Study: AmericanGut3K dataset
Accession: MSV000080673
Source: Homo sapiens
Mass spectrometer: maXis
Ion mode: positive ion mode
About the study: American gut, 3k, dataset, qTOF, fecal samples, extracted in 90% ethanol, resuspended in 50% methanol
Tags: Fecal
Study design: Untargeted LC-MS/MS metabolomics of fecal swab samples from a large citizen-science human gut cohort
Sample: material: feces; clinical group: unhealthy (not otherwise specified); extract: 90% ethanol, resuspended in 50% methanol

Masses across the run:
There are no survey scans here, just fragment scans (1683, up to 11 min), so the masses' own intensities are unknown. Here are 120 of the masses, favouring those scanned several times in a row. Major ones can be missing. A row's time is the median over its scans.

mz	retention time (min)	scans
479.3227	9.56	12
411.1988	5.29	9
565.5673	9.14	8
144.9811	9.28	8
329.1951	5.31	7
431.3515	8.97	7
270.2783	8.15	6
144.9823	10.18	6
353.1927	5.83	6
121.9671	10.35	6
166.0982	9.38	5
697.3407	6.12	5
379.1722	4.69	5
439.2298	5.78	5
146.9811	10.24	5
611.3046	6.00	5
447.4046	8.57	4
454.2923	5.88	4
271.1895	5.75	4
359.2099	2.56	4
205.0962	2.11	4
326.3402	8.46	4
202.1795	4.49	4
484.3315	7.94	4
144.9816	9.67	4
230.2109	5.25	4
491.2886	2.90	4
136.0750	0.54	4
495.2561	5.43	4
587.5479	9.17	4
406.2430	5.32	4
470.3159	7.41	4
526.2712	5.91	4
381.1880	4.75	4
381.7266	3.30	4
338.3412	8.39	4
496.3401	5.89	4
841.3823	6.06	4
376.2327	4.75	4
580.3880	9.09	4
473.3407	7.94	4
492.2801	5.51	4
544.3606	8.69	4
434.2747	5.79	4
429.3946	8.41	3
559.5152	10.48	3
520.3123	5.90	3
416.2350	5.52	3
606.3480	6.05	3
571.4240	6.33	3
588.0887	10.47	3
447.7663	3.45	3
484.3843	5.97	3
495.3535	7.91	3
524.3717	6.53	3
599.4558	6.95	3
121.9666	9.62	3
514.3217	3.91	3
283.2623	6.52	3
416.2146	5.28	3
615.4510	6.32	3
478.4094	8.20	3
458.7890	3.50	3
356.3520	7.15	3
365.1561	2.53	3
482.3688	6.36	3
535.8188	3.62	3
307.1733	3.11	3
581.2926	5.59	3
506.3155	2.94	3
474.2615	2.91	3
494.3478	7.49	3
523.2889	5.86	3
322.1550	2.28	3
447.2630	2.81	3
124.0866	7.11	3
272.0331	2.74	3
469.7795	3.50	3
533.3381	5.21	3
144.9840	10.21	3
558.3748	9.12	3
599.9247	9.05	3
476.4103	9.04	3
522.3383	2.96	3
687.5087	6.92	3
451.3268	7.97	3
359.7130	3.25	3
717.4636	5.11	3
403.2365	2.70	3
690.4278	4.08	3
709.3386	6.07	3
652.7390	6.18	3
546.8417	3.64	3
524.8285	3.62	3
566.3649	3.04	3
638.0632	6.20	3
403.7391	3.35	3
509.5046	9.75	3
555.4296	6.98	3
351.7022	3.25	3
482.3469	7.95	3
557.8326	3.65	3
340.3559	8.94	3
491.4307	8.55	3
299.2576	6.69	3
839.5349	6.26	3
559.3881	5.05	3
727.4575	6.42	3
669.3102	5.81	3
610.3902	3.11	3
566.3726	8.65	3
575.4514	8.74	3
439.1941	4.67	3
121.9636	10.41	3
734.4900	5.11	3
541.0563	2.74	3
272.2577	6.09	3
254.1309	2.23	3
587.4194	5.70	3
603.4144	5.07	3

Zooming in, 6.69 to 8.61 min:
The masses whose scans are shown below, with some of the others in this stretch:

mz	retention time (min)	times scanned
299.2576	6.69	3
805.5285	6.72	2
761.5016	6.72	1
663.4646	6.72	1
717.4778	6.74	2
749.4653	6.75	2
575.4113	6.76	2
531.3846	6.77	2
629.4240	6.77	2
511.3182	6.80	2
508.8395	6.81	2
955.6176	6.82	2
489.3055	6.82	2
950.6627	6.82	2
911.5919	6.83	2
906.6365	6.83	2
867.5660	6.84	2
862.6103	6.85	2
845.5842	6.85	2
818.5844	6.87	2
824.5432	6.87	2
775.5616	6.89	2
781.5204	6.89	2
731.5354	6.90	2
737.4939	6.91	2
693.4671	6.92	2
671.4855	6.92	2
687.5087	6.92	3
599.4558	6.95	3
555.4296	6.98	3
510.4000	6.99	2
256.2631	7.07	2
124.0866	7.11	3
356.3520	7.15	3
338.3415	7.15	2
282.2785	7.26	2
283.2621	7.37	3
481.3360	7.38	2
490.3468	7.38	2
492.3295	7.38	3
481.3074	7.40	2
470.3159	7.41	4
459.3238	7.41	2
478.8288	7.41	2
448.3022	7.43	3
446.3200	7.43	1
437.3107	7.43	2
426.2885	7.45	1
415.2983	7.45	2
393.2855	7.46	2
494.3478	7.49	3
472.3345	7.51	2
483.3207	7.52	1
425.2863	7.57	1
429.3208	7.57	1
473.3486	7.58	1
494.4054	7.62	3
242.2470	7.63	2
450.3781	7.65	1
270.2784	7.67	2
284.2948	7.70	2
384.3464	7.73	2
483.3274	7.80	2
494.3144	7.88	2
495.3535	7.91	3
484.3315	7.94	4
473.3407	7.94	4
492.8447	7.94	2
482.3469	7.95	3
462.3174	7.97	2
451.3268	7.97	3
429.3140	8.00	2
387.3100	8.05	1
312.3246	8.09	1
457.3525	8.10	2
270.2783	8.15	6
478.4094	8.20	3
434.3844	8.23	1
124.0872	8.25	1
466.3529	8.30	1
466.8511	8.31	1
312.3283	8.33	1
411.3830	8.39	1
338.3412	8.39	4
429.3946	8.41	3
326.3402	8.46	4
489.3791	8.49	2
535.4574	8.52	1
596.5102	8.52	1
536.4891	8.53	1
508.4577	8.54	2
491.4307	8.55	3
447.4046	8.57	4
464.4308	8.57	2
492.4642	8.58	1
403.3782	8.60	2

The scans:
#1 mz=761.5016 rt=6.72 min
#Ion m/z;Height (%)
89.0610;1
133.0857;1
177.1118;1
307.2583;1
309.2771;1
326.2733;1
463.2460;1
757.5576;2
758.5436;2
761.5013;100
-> Tentative composition C40H73O13+. This scan alone may not settle the call.

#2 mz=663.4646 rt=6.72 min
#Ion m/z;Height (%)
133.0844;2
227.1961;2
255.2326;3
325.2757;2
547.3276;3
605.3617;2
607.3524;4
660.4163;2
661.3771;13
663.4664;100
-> Formula: undetermined. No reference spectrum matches.

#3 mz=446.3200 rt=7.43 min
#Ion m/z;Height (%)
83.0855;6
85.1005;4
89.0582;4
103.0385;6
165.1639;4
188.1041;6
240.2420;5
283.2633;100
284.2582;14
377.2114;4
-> Small ions: 103.0385 C4H7O3+, 83.0855 C6H11+. Formula: undetermined. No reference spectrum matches.

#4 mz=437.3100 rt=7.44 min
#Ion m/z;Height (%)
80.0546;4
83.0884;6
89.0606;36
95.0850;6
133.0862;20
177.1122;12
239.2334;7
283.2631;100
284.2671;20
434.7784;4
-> Small ions: 95.0850 C7H11+. Formula: undetermined. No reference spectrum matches.

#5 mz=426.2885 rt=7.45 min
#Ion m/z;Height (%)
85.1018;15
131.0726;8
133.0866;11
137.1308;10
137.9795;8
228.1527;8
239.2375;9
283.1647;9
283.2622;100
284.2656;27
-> Small ions: 85.1018 C6H13+. Formula: undetermined. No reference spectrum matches.

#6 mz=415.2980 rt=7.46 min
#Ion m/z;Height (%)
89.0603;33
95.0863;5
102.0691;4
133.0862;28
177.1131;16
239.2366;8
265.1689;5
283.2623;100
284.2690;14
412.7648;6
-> Small ions: 89.0603 C4H9O2+. Formula: undetermined. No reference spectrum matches.

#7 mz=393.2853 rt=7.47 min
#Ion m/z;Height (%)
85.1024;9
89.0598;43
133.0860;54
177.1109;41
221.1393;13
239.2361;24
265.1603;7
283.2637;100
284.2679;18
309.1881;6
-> Formula candidates: C20H41O7+, score 0.65. If right, neutral C20H40O7, [M+H]+. If C20H41O7+: assigned product ions: 283.2637 C18H35O2+, 239.2361 C16H31O+, 221.1393 C10H21O5+, 89.0598 C4H9O2+. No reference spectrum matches.

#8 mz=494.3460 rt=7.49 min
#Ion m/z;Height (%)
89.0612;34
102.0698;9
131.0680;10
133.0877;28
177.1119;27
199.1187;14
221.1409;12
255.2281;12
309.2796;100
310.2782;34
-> Tentative composition C28H48NO6+. This scan alone may not settle the call.
Annotated peaks:
309.2796 C20H37O2+

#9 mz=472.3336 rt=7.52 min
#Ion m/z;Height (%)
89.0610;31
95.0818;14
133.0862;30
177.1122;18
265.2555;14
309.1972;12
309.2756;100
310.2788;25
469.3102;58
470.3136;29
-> Formula: undetermined. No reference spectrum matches.

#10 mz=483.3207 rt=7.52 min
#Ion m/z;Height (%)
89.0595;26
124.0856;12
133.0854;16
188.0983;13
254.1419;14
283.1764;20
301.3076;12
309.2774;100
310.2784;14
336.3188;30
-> Small ions: 89.0595 C4H9O2+. Formula: undetermined. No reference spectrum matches.

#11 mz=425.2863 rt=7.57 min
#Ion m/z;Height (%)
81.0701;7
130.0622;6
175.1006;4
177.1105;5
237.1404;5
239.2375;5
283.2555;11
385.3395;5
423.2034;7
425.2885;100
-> Tentative composition C22H42NaO6+. This scan alone may not settle the call.

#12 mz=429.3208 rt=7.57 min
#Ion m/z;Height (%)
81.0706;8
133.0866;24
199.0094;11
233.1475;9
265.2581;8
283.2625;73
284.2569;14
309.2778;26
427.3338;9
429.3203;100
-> Tentative composition C24H45O6+.
Annotated peaks:
429.3203 C24H45O6+ (precursor)
309.2778 C20H37O2+
283.2625 C18H35O2+
81.0706 C6H9+

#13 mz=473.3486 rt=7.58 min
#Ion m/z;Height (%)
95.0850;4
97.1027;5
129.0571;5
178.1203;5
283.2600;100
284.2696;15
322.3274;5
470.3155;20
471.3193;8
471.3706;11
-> Tentative composition C26H49O7+. This scan alone may not settle the call. Much of the strong signal is not assigned to this ion.

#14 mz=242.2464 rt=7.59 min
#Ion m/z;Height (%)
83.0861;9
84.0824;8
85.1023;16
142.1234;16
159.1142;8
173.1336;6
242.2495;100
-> Tentative composition C15H32NO+. This scan alone may not settle the call.

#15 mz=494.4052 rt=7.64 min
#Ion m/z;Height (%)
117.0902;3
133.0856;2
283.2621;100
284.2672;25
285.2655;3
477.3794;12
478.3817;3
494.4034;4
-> Composition C26H56NO7+; not identified further. Much of the strong signal is not assigned to this ion.

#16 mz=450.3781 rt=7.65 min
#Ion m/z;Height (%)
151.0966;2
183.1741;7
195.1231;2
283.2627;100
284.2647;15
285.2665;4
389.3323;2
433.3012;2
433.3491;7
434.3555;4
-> Composition C24H52NO6+; not identified further. Much of the strong signal is not assigned to this ion.

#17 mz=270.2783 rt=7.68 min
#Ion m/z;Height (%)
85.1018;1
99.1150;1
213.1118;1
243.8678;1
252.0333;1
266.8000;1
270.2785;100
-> Tentative composition C17H36NO+.

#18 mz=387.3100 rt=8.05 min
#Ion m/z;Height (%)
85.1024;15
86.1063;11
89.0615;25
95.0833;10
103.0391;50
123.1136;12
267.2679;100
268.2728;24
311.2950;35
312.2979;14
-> Tentative composition C22H43O5+.
Annotated peaks:
311.2950 C20H39O2+
267.2679 C18H35O+
103.0391 C4H7O3+

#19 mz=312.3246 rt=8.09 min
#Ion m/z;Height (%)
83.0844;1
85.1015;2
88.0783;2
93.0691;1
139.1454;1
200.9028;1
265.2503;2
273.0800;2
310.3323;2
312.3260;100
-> Composition C20H42NO+; not identified further. This scan alone may not settle the call.

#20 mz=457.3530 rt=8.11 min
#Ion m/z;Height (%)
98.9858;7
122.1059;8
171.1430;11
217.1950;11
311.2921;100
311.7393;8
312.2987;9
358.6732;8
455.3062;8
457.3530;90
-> Tentative composition C26H49O6+. This scan alone may not settle the call.
Annotated peaks:
457.3530 C26H49O6+ (precursor)
311.2921 C20H39O2+
217.1950 C16H25+

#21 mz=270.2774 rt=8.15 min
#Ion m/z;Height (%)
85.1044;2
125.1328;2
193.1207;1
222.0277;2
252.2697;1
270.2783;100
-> Composition C17H36NO+; not identified further. This scan alone may not settle the call.

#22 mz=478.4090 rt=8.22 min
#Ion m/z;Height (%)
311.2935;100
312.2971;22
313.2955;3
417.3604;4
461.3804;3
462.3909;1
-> Composition C26H56NO6+; not identified further. Much of the strong signal is not assigned to this ion.

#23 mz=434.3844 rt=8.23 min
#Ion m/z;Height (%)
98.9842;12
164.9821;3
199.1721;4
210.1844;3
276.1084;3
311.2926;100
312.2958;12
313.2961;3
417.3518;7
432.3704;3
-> Composition C24H52NO5+; not identified further. Much of the strong signal is not assigned to this ion.

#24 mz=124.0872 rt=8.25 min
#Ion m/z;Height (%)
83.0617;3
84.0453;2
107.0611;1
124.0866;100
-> Tentative composition C6H10N3+. This scan alone may not settle the call.

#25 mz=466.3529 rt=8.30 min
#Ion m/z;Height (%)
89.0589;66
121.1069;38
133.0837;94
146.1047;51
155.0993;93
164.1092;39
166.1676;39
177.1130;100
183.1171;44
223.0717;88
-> Tentative composition C27H48NO5+.

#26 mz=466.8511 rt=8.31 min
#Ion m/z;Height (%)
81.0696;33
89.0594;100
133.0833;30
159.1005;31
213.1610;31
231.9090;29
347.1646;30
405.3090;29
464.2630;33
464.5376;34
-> Small ions: 89.0594 C4H9O2+, 81.0696 C6H9+. Formula: undetermined. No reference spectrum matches.

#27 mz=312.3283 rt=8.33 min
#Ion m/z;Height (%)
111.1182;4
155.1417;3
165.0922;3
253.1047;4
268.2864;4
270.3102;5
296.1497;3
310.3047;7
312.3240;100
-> Tentative composition C20H42NO+. This scan alone may not settle the call.

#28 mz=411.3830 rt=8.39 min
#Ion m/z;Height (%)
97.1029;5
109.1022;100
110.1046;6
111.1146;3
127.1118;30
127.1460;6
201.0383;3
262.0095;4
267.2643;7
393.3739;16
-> Composition C26H51O3+; not identified further. This scan alone may not settle the call.

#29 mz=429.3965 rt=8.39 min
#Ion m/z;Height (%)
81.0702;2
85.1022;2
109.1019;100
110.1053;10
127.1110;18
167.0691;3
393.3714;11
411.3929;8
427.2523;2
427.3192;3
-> Tentative composition C26H53O4+. This scan alone may not settle the call.
Annotated peaks:
393.3714 C26H49O2+
127.1110 C8H15O+
109.1019 C8H13+

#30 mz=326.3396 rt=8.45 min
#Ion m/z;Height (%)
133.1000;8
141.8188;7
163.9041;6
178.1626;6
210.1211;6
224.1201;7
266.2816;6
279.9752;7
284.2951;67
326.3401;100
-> Composition C21H44NO+; not identified further. This scan alone may not settle the call.
Annotated peaks:
326.3401 C21H44NO+ (precursor)
284.2951 C18H38NO+
Ranked candidates for C21H43NO [M+H]+:
N-propan-2-yloctadecanamide, CCCCCCCCCCCCCCCCCC(=O)NC(C)C 10%
16-methyl-N-propan-2-ylheptadecanamide, CC(C)CCCCCCCCCCCCCCC(=O)NC(C)C 5%
not listed 85%

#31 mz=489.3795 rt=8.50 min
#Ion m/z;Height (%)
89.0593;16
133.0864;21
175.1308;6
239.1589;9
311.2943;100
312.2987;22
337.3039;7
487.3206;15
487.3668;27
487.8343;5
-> Tentative composition C27H53O7+. This scan alone may not settle the call.
Annotated peaks:
311.2943 C20H39O2+

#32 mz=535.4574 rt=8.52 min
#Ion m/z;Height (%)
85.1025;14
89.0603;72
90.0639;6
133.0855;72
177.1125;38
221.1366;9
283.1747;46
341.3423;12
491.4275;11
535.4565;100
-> Likely formula C30H62O7 ([M+H]+, ion C30H63O7+).
Annotated peaks:
535.4565 C30H63O7+ (precursor)
491.4275 C28H59O6+
341.3423 C22H45O2+
283.1747 C12H27O7+
Ranked candidates for C30H62O7 [M+H]+:
CCCCCCCCCCCCCCCCCCOCCOCCOCCOCCOCCOCCO 43%
not listed 57%

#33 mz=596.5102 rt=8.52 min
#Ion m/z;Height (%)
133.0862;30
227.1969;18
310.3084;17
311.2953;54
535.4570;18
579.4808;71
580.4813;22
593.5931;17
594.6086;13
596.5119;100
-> Tentative composition C32H70NO8+.
Annotated peaks:
596.5119 C32H70NO8+ (precursor)
579.4808 C32H67O8+
535.4570 C30H63O7+
311.2953 C20H39O2+
310.3084 C20H40NO+

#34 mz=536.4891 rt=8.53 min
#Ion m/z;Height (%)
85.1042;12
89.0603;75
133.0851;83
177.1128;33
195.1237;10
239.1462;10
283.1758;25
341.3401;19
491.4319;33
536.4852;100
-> Likely formula C30H62O6 ([M+NH4]+, ion C30H66NO6+).
Annotated peaks:
536.4852 C30H66NO6+ (precursor)
491.4319 C28H59O6+
Ranked candidates for C30H62O6 [M+NH4]+:
CCCCCCCCCCCCCCCCCCCCOCCOCCOCCOCCOCCO (in silico) 15%
not listed 85%

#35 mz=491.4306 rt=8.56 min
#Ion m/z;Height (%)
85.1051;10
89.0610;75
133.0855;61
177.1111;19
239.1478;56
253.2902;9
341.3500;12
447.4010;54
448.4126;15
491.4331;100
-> Likely formula C28H58O6 ([M+H]+, ion C28H59O6+).
Annotated peaks:
491.4331 C28H59O6+ (precursor)
447.4010 C26H55O5+
239.1478 C10H23O6+
Ranked candidates for C28H58O6 [M+H]+:
2-[2-[2-[2-(2-octadecoxyethoxy)ethoxy]ethoxy]ethoxy]ethanol, CCCCCCCCCCCCCCCCCCOCCOCCOCCOCCOCCO 46%
not listed 54%

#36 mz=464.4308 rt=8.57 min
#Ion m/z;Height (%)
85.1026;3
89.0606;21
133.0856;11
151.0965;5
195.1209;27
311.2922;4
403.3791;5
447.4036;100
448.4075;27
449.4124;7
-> Likely formula C26H54O5 ([M+NH4]+, ion C26H58NO5+). This scan alone may not settle the call.
Annotated peaks:
447.4036 C26H55O5+
403.3791 C24H51O4+
151.0965 C6H15O4+
Ranked candidates for C26H54O5 [M+NH4]+:
2-[2-[2-(2-octadecoxyethoxy)ethoxy]ethoxy]ethanol, CCCCCCCCCCCCCCCCCCOCCOCCOCCOCCO 24%
not listed 76%

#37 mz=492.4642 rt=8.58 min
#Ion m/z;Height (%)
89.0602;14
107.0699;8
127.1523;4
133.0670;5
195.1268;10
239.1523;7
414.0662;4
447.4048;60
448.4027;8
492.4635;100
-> Tentative composition C28H62NO5+. This scan alone may not settle the call.
Annotated peaks:
492.4635 C28H62NO5+ (precursor)
447.4048 C26H55O5+
107.0699 C4H11O3+
Ranked candidates for C28H58O5 [M+NH4]+:
2-[2-[2-(2-icosoxyethoxy)ethoxy]ethoxy]ethanol, CCCCCCCCCCCCCCCCCCCCOCCOCCOCCOCCO 24%
1-[2-[2-[2-(2-heptoxyethoxy)ethoxy]ethoxy]ethoxy]tridecane, CCCCCCCCCCCCCOCCOCCOCCOCCOCCCCCCC 3%
not listed 73%

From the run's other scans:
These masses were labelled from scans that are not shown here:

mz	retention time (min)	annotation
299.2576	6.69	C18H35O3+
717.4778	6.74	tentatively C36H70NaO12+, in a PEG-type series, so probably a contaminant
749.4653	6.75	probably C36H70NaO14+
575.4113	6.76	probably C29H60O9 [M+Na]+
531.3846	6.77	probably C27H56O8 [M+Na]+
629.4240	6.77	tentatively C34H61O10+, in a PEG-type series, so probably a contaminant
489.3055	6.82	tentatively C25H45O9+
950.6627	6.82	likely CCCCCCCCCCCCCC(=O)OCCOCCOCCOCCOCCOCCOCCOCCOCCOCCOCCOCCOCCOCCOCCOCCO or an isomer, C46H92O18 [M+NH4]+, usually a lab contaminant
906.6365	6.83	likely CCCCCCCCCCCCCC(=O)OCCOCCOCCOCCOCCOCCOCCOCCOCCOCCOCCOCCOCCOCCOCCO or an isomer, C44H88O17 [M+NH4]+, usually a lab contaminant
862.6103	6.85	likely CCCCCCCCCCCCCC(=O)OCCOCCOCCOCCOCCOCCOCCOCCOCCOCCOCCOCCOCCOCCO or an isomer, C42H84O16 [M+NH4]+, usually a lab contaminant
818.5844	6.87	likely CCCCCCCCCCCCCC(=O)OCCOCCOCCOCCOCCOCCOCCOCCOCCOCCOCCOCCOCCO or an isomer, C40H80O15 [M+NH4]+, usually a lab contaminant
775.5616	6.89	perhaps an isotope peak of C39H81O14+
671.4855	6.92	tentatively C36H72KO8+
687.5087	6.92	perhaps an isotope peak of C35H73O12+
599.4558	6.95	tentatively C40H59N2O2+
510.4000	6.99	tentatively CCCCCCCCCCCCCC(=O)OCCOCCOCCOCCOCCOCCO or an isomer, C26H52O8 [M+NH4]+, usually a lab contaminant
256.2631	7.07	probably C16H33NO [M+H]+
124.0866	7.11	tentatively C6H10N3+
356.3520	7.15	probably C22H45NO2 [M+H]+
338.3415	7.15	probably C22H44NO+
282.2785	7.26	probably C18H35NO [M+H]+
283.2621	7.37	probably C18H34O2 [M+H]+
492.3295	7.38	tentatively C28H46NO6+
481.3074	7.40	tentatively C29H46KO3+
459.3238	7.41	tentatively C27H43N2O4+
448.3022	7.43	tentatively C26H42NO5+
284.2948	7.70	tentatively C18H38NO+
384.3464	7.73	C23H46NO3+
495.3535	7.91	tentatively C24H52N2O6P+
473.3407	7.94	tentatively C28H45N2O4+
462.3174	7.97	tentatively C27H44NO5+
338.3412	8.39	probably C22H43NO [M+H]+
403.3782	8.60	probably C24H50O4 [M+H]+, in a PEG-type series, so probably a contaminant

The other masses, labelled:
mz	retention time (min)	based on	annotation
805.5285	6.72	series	probably an ethoxylated polymer, in a series with steps of C2H4O
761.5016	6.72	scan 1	tentatively C40H73O13+, in a PEG-type series, so probably a contaminant
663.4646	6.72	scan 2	unknown
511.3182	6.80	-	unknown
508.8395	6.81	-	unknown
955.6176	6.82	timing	probably [M+Na]+ of the molecule that gives 950.6627 (C46H92O18), usually a lab contaminant
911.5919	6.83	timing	probably [M+Na]+ of the molecule that gives 906.6365 (C44H88O17), usually a lab contaminant
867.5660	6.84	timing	probably [M+Na]+ of the molecule that gives 862.6103 (C42H84O16), usually a lab contaminant
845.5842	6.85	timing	probably [M+H]+ of the molecule that gives 862.6103 (C42H84O16), usually a lab contaminant
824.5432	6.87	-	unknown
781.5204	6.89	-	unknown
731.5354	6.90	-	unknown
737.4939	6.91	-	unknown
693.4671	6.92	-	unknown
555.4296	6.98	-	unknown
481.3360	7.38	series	probably an ethoxylated polymer, in a series with steps of C2H4O
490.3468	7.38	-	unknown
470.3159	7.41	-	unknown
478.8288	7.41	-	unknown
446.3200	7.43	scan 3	unknown
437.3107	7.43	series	probably an ethoxylated polymer, in a series with steps of C2H4O
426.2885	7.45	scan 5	unknown
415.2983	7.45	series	probably an ethoxylated polymer, in a series with steps of C2H4O
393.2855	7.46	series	probably an ethoxylated polymer, in a series with steps of C2H4O
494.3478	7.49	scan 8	tentatively C28H48NO6+
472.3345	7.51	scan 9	unknown
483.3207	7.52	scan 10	unknown
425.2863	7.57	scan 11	tentatively C22H42NaO6+
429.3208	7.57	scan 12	tentatively C24H45O6+
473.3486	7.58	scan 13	tentatively C26H49O7+ (the spectrum may be mixed)
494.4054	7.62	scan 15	probably C26H56NO7+ (the spectrum may be mixed)
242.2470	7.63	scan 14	tentatively C15H32NO+
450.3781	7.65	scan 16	probably C24H52NO6+ (the spectrum may be mixed)
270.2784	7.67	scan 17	tentatively C17H36NO+
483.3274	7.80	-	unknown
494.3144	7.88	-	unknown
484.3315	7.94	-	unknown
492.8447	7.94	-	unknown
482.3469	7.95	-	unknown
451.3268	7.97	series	probably an ethoxylated polymer, in a series with steps of C2H4O
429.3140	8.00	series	probably an ethoxylated polymer, in a series with steps of C2H4O
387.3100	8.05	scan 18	tentatively C22H43O5+
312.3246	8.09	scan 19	probably C20H42NO+
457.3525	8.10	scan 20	tentatively C26H49O6+
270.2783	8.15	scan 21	probably C17H36NO+
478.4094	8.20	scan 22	probably C26H56NO6+ (the spectrum may be mixed)
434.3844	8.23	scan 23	probably C24H52NO5+ (the spectrum may be mixed)
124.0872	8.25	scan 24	tentatively C6H10N3+
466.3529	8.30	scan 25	tentatively C27H48NO5+
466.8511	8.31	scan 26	unknown
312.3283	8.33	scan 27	tentatively C20H42NO+
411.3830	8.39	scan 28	probably C26H51O3+
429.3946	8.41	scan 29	tentatively C26H53O4+
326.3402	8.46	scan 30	probably C21H44NO+
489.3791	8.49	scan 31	tentatively C27H53O7+
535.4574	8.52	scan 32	probably C30H62O7 [M+H]+, in a PEG-type series, so probably a contaminant
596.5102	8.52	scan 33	tentatively C32H70NO8+, in a PEG-type series, so probably a contaminant
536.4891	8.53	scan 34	probably C30H62O6 [M+NH4]+
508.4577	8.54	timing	probably [M+NH4]+ of the molecule that gives 491.4307 (C28H58O6), in a PEG-type series, so probably a contaminant
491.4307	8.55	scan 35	probably C28H58O6 [M+H]+, in a PEG-type series, so probably a contaminant
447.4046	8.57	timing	probably [M+H]+ of the molecule that gives 464.4308 (C26H54O5), in a PEG-type series, so probably a contaminant
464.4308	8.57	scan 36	probably C26H54O5 [M+NH4]+, in a PEG-type series, so probably a contaminant
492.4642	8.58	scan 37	tentatively C28H62NO5+

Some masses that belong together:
- At 6.82 min, 2 masses probably come from one molecule, likely CCCCCCCCCCCCCC(=O)OCCOCCOCCOCCOCCOCCOCCOCCOCCOCCOCCOCCOCCOCCOCCOCCO or an isomer (C46H92O18), usually a lab contaminant: 950.6627 [M+NH4]+ and 955.6176 [M+Na]+.
- At 6.83 min, 2 masses probably come from one molecule, likely CCCCCCCCCCCCCC(=O)OCCOCCOCCOCCOCCOCCOCCOCCOCCOCCOCCOCCOCCOCCOCCO or an isomer (C44H88O17), usually a lab contaminant: 906.6365 [M+NH4]+ and 911.5919 [M+Na]+.
- At 6.85 min, 3 masses probably come from one molecule, likely CCCCCCCCCCCCCC(=O)OCCOCCOCCOCCOCCOCCOCCOCCOCCOCCOCCOCCOCCOCCO or an isomer (C42H84O16), usually a lab contaminant: 862.6103 [M+NH4]+, 845.5842 [M+H]+ and 867.5660 [M+Na]+.
- At 8.55 min, 2 masses probably come from one molecule, C28H58O6, in a PEG-type series, so probably a contaminant: 491.4307 [M+H]+ and 508.4577 [M+NH4]+.
- At 8.57 min, 2 masses probably come from one molecule, C26H54O5, in a PEG-type series, so probably a contaminant: 464.4308 [M+NH4]+ and 447.4046 [M+H]+.